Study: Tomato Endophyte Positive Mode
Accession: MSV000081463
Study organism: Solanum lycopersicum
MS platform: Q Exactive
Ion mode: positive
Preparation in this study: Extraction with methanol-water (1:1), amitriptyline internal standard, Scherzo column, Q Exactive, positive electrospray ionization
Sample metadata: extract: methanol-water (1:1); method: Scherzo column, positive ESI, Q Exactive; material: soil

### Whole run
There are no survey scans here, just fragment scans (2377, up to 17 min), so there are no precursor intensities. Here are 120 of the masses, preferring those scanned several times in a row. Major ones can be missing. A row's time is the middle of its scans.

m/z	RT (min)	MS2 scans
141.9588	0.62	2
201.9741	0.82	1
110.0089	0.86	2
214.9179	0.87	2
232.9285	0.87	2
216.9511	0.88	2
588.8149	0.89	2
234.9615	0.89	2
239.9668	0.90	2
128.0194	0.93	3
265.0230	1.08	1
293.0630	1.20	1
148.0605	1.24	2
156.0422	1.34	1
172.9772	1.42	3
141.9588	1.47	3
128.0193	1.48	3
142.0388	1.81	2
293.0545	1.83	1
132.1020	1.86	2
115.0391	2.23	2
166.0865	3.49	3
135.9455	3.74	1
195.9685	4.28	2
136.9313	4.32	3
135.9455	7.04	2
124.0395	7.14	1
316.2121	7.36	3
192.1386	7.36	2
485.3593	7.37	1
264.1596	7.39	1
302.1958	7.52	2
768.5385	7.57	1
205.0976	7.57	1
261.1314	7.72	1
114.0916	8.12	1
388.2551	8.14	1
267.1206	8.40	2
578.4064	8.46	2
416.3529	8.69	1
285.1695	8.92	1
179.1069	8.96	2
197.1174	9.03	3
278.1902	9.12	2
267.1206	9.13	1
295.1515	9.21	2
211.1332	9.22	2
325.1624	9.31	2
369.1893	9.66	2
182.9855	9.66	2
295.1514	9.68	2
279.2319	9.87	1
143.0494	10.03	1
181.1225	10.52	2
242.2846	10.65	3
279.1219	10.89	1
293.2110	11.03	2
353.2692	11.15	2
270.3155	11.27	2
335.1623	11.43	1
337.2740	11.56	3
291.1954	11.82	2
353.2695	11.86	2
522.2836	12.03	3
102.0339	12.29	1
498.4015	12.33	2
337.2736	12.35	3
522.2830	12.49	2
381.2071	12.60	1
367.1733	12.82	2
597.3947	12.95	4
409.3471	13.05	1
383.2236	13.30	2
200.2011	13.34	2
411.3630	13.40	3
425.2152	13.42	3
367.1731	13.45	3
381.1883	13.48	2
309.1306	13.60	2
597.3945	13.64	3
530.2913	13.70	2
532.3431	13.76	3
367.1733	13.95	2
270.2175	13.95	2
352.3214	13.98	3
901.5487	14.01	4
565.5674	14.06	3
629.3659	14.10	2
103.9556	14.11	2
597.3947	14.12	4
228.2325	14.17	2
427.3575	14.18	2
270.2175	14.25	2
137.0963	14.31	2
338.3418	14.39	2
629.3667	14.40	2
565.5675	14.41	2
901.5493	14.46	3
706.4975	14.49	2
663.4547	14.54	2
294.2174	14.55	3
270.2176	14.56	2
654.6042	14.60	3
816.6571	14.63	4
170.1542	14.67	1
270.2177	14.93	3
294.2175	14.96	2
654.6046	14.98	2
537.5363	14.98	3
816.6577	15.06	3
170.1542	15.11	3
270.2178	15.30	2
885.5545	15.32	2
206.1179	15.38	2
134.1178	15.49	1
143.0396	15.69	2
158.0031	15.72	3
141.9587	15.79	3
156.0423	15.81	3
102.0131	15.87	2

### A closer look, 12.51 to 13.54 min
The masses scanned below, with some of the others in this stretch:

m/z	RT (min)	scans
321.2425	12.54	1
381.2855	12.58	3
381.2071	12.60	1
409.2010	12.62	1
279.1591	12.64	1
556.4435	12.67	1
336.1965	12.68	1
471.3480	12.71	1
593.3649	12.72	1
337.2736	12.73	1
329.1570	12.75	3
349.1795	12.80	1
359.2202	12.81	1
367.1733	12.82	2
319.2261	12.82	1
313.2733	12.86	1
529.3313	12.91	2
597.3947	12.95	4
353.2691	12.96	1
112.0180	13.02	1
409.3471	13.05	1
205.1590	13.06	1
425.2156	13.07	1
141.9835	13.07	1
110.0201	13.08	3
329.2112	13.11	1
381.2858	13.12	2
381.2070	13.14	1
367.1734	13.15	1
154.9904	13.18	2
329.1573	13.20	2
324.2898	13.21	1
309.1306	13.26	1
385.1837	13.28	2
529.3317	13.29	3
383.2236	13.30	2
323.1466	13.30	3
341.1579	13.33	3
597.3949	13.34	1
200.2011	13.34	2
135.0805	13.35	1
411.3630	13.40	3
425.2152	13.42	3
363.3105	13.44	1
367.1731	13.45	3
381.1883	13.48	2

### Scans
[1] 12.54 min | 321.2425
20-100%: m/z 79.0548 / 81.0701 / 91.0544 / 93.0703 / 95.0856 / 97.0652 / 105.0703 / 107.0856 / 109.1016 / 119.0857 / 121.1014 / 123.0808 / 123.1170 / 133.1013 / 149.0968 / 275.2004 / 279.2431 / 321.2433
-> Neutral losses: C2H6O to 275.2004. Fragments: 275.2004 C18H27O2+, 105.0703 C8H9+, 95.0856 C7H11+. Ion C20H33O3+, likely [M+H]+ of C20H32O3; structure open. (p = 0.85)

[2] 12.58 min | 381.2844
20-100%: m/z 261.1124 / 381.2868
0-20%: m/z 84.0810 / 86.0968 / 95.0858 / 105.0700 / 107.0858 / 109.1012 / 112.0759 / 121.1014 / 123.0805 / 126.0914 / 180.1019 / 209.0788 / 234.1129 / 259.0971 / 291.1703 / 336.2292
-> Low-mass fragments fit 121.1014 C9H13+, 112.0759 C6H10NO+, 107.0858 C8H11+, 86.0968 C5H12N+, 84.0810 C5H10N+. Formula: undetermined. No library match.

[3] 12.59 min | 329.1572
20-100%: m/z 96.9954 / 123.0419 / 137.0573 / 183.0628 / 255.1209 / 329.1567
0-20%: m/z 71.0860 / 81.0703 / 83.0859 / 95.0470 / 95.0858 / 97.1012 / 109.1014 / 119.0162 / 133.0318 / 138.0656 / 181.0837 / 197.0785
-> Best ion formula, uncertain: C14H26NaO7+. This ion alone may not settle the call. (p = 0.61)

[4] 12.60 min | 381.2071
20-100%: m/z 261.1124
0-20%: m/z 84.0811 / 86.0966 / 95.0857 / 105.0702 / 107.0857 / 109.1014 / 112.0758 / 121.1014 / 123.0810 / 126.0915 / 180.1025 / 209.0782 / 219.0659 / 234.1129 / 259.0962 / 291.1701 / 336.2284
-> Low-mass fragments fit 121.1014 C9H13+, 107.0857 C8H11+, 86.0966 C5H12N+, 84.0811 C5H10N+. Formula: undetermined. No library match.

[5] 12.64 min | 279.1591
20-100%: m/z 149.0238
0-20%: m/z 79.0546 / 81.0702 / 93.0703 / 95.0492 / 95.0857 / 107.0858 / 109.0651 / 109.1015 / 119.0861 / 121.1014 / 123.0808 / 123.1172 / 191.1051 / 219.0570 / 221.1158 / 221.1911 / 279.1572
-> Assigned product ions: 149.0238 C8H5O3+, 95.0857 C7H11+, 95.0492 C6H7O+, 81.0702 C6H9+. Ion C16H23O4+, likely [M+H]+ of C16H22O4; structure open. (p = 0.86).
Structure candidates for C16H22O4 [M+H]+, most likely first: Dibutyl phthalate, CCCCOC(=O)c1ccccc1C(=O)OCCCC, p=20%; MEHP, CCCCC(CC)COC(=O)c1ccccc1C(=O)O, p=10%; Diisobutyl phthalate, CC(C)COC(=O)c1ccccc1C(=O)OCC(C)C, p=7%; Octyl hydrogen phthalate, CCCCCCCCOC(=O)c1ccccc1C(=O)O, p=5%; other, p=58%

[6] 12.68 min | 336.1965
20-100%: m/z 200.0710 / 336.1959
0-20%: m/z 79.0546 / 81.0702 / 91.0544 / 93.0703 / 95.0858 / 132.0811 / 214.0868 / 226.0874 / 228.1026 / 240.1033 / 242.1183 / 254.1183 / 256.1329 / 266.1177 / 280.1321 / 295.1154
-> Peaks explained: 254.1183 C16H16NO2+, 214.0868 C13H12NO2+, 200.0710 C12H10NO2+, 95.0858 C7H11+. [M+H]+ of C22H25NO2; best candidate, uncertain: CC=CC1Oc2c(-c3ccccc3)c[nH]c(=O)c2C2C(C)CCCC12. (p = 0.59).
Structure candidates for C22H25NO2 [M+H]+, most likely first: CC=CC1Oc2c(-c3ccccc3)c[nH]c(=O)c2C2C(C)CCCC12, p=59%; CC1CCCC2C=CC(C)C3(C(=O)NC=C(c4ccccc4)C3=O)C12, p=3%; other, p=38%

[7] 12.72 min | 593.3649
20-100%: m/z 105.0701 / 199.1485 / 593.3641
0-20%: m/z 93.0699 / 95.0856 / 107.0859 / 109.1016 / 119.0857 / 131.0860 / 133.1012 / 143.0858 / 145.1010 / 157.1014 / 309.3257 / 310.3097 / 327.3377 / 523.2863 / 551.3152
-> Low-mass fragments fit 157.1014 C12H13+, 119.0857 C9H11+, 107.0859 C8H11+, 105.0701 C8H9+, 95.0856 C7H11+. Formula: undetermined. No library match.

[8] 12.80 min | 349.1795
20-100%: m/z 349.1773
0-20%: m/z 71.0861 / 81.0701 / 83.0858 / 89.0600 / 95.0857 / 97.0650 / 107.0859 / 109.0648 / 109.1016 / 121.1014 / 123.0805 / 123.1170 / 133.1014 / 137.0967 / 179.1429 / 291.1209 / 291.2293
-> Low-mass fragments fit 109.1016 C8H13+, 107.0859 C8H11+, 95.0857 C7H11+, 89.0600 C4H9O2+, 81.0701 C6H9+. Formula: undetermined. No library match. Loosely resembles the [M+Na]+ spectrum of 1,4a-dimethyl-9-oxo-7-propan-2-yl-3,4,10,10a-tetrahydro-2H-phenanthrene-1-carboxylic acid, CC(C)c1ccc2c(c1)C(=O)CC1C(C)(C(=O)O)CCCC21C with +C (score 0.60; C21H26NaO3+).

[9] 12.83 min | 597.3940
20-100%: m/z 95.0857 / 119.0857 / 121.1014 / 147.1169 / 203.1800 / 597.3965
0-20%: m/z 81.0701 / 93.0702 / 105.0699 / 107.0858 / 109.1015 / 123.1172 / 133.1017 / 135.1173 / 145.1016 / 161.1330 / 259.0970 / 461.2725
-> Fragment formulas: 203.1800 C15H23+, 95.0857 C7H11+. Best ion formula, uncertain: C40H53O4+. (p = 0.78)

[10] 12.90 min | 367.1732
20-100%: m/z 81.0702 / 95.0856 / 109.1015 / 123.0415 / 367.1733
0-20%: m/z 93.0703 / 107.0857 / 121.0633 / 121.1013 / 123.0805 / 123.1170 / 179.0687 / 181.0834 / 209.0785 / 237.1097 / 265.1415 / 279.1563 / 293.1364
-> Fragments: 123.0805 C8H11O+, 123.0415 C5H8NaO2+, 121.1013 C9H13+, 109.1015 C8H13+, 95.0856 C7H11+, 81.0702 C6H9+. Ion C17H28NaO7+, likely [M+Na]+ of C17H28O7; structure open. (p = 0.75)

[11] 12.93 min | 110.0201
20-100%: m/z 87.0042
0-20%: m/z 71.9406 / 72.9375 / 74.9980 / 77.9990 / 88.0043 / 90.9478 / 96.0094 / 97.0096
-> Likely inorganic or metal-containing ion. (p = 0.92)

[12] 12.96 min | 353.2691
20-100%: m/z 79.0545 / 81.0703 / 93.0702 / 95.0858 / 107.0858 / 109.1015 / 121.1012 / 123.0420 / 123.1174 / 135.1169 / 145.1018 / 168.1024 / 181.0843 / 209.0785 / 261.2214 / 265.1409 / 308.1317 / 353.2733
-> Low-mass fragments fit 123.1174 C9H15+, 109.1015 C8H13+, 95.0858 C7H11+, 93.0702 C7H9+, 81.0703 C6H9+. Formula: undetermined. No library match.

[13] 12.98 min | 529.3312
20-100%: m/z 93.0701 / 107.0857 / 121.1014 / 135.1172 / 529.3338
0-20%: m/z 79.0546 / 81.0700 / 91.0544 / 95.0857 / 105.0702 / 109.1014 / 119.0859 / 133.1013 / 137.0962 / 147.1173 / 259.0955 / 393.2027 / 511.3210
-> Neutral losses: H2O to 511.3210. Low-mass fragments fit 135.1172 C10H15+, 121.1014 C9H13+, 107.0857 C8H11+, 105.0702 C8H9+, 93.0701 C7H9+. Formula: undetermined. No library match.

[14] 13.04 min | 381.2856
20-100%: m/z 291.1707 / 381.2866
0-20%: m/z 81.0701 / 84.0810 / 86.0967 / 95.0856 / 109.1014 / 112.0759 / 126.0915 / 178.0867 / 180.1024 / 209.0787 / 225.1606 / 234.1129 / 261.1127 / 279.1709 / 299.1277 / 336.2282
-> Neutral losses: C2H7N to 336.2282. Low-mass fragments fit 126.0915 C7H12NO+, 112.0759 C6H10NO+, 109.1014 C8H13+, 86.0967 C5H12N+, 84.0810 C5H10N+. Formula: undetermined. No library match.

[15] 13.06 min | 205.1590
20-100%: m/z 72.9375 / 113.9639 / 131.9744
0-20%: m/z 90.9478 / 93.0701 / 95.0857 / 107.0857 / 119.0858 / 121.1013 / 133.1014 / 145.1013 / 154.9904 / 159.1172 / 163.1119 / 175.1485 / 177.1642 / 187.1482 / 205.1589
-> Neutral losses: CH2O to 175.1485, C3H6 to 163.1119. Ion formula C14H21O+; adduct and structure open. Some main peaks are unassigned, so the spectrum may be mixed.

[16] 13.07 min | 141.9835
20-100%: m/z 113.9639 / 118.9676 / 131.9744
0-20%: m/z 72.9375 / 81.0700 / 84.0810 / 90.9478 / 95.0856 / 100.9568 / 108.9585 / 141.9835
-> Likely inorganic or metal-containing ion. (p = 0.80)

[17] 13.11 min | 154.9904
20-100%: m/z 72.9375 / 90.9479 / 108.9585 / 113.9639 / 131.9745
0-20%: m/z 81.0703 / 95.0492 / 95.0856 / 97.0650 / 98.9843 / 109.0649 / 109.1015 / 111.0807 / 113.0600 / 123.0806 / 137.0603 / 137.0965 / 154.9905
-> Likely inorganic or metal-containing ion. (p = 0.80)

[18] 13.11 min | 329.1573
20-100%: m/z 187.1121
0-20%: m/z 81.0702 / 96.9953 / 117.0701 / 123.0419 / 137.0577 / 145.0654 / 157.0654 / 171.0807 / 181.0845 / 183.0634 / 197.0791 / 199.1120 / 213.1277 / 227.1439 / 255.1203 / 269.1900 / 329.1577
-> Ion C14H26NaO7+, likely [M+Na]+ of C14H26O7; structure open. A better scan would help confirm this. (p = 0.73)

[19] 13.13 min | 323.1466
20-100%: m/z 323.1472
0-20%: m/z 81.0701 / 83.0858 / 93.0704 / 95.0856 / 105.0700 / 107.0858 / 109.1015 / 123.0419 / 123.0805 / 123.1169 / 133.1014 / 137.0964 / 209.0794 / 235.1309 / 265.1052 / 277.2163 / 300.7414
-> Peaks explained: 265.1052 C12H18NaO5+, 95.0856 C7H11+. Ion C15H24NaO6+, likely [M+Na]+ of C15H24O6; structure open. (p = 0.81)

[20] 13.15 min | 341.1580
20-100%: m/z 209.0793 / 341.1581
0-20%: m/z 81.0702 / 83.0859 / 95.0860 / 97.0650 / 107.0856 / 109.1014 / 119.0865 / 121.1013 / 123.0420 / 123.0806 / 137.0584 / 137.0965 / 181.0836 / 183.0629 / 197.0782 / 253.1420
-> Best ion formula, uncertain: C15H26NaO7+. (p = 0.60)

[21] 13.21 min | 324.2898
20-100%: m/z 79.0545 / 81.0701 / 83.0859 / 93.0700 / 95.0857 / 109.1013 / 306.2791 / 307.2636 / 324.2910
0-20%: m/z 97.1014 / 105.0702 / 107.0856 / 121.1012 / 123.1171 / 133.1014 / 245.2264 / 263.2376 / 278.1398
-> Neutral losses: NH3 to 307.2636, H2O to 306.2791. Fragment formulas: 307.2636 C20H35O2+, 306.2791 C20H36NO+, 109.1013 C8H13+, 95.0857 C7H11+, 93.0700 C7H9+, 81.0701 C6H9+. Ion C20H38NO2+, likely [M+H]+ of C20H37NO2; structure open. (p = 0.96)

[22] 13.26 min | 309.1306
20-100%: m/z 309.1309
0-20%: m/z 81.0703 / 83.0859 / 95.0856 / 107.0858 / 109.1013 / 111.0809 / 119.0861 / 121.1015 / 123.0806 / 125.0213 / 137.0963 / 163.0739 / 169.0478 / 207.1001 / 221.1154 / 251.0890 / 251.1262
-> Best ion formula, uncertain: C11H21N2O8+. This spectrum alone may not be enough to confirm it. (p = 0.64).
Structure candidates for C11H20N2O8 [M+H]+, most likely first: NC(=O)CCC(NCC(=O)C(O)C(O)C(O)CO)C(=O)O, p=26%; other, p=74%

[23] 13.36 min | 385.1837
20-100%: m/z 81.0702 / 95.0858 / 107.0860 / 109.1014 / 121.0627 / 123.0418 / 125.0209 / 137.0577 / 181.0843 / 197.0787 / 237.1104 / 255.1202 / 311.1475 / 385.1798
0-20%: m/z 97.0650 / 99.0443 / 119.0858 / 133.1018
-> Low-mass fragments fit 109.1014 C8H13+, 107.0860 C8H11+, 99.0443 C5H7O2+, 95.0858 C7H11+, 81.0702 C6H9+. Tentative formulas, best first: C17H30NaO8+ 0.22. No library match.

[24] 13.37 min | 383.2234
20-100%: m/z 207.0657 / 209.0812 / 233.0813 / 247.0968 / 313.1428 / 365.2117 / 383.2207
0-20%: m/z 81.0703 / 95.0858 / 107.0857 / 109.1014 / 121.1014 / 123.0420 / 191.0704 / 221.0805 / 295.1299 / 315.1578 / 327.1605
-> Neutral losses: H2O to 365.2117, C4H8 to 327.1605. Low-mass fragments fit 121.1014 C9H13+, 109.1014 C8H13+, 107.0857 C8H11+, 95.0858 C7H11+, 81.0703 C6H9+. Tentative formulas, best first: C24H31O4+ 0.84. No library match.

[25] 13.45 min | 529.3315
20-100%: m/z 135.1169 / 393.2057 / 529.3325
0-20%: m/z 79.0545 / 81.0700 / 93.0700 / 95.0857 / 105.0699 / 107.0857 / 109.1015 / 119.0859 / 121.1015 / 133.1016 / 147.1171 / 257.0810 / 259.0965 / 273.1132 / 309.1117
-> Low-mass fragments fit 147.1171 C11H15+, 135.1169 C10H15+, 121.1015 C9H13+, 107.0857 C8H11+, 93.0700 C7H9+. Tentative formulas, best first: C35H45O4+ 0.86. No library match.

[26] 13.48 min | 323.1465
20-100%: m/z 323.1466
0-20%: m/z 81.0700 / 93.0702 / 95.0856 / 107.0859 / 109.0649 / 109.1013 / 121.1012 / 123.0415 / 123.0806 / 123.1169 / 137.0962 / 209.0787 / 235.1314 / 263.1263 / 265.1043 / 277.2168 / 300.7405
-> Neutral losses: C2H4O2 to 263.1263. Low-mass fragments fit 109.1013 C8H13+, 107.0859 C8H11+, 95.0856 C7H11+, 93.0702 C7H9+, 81.0700 C6H9+. Formula: undetermined. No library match.

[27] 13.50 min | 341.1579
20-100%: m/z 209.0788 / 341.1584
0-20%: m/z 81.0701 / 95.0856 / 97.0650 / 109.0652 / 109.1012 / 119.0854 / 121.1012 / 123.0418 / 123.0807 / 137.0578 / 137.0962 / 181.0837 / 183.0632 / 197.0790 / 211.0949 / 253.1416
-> Best ion formula, uncertain: C15H26NaO7+. (p = 0.60)

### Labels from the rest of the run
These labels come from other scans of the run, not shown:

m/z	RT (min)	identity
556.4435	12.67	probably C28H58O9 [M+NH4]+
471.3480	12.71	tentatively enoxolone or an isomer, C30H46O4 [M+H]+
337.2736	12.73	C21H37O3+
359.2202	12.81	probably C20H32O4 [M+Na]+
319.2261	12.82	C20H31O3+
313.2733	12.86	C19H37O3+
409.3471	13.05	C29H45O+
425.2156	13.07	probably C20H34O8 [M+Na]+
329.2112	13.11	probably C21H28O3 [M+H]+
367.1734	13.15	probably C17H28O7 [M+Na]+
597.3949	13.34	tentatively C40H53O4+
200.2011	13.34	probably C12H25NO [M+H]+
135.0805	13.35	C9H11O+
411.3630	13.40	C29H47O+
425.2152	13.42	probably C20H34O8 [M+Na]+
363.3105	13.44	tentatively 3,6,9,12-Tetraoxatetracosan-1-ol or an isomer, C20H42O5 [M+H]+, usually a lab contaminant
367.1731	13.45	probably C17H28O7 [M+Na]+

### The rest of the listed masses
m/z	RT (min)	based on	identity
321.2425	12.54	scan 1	probably C20H32O3 [M+H]+
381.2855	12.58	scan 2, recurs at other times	unassigned (perhaps background, or a peak's tail)
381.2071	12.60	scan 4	unassigned
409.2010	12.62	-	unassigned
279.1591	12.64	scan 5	probably C16H22O4 [M+H]+
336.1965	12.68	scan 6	tentatively CC=CC1Oc2c(-c3ccccc3)c[nH]c(=O)c2C2C(C)CCCC12, C22H25NO2 [M+H]+
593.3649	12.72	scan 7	unassigned
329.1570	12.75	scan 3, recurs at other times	tentatively C14H26NaO7+ (perhaps background, or a peak's tail)
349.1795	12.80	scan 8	unassigned
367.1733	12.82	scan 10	probably C17H28O7 [M+Na]+
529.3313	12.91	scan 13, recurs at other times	unassigned (perhaps background, or a peak's tail)
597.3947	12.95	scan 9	tentatively C40H53O4+
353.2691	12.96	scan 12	unassigned
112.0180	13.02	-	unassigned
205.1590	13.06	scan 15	probably C14H21O+ (the spectrum may be mixed)
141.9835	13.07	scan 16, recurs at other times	probably an inorganic or metal-containing ion (perhaps background, or a peak's tail)
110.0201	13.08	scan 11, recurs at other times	probably an inorganic or metal-containing ion (perhaps background, or a peak's tail)
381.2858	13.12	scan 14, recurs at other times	unassigned (perhaps background, or a peak's tail)
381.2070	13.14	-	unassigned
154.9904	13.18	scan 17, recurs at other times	probably an inorganic or metal-containing ion (perhaps background, or a peak's tail)
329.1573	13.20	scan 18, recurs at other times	probably C14H26O7 [M+Na]+ (perhaps background, or a peak's tail)
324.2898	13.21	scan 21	probably C20H37NO2 [M+H]+
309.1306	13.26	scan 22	tentatively C11H21N2O8+
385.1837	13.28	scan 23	unassigned
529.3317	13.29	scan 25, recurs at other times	unassigned (perhaps background, or a peak's tail)
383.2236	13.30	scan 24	unassigned
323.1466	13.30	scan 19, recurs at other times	probably C15H24O6 [M+Na]+ (perhaps background, or a peak's tail)
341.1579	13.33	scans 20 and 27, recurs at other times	tentatively C15H26NaO7+ (perhaps background, or a peak's tail)
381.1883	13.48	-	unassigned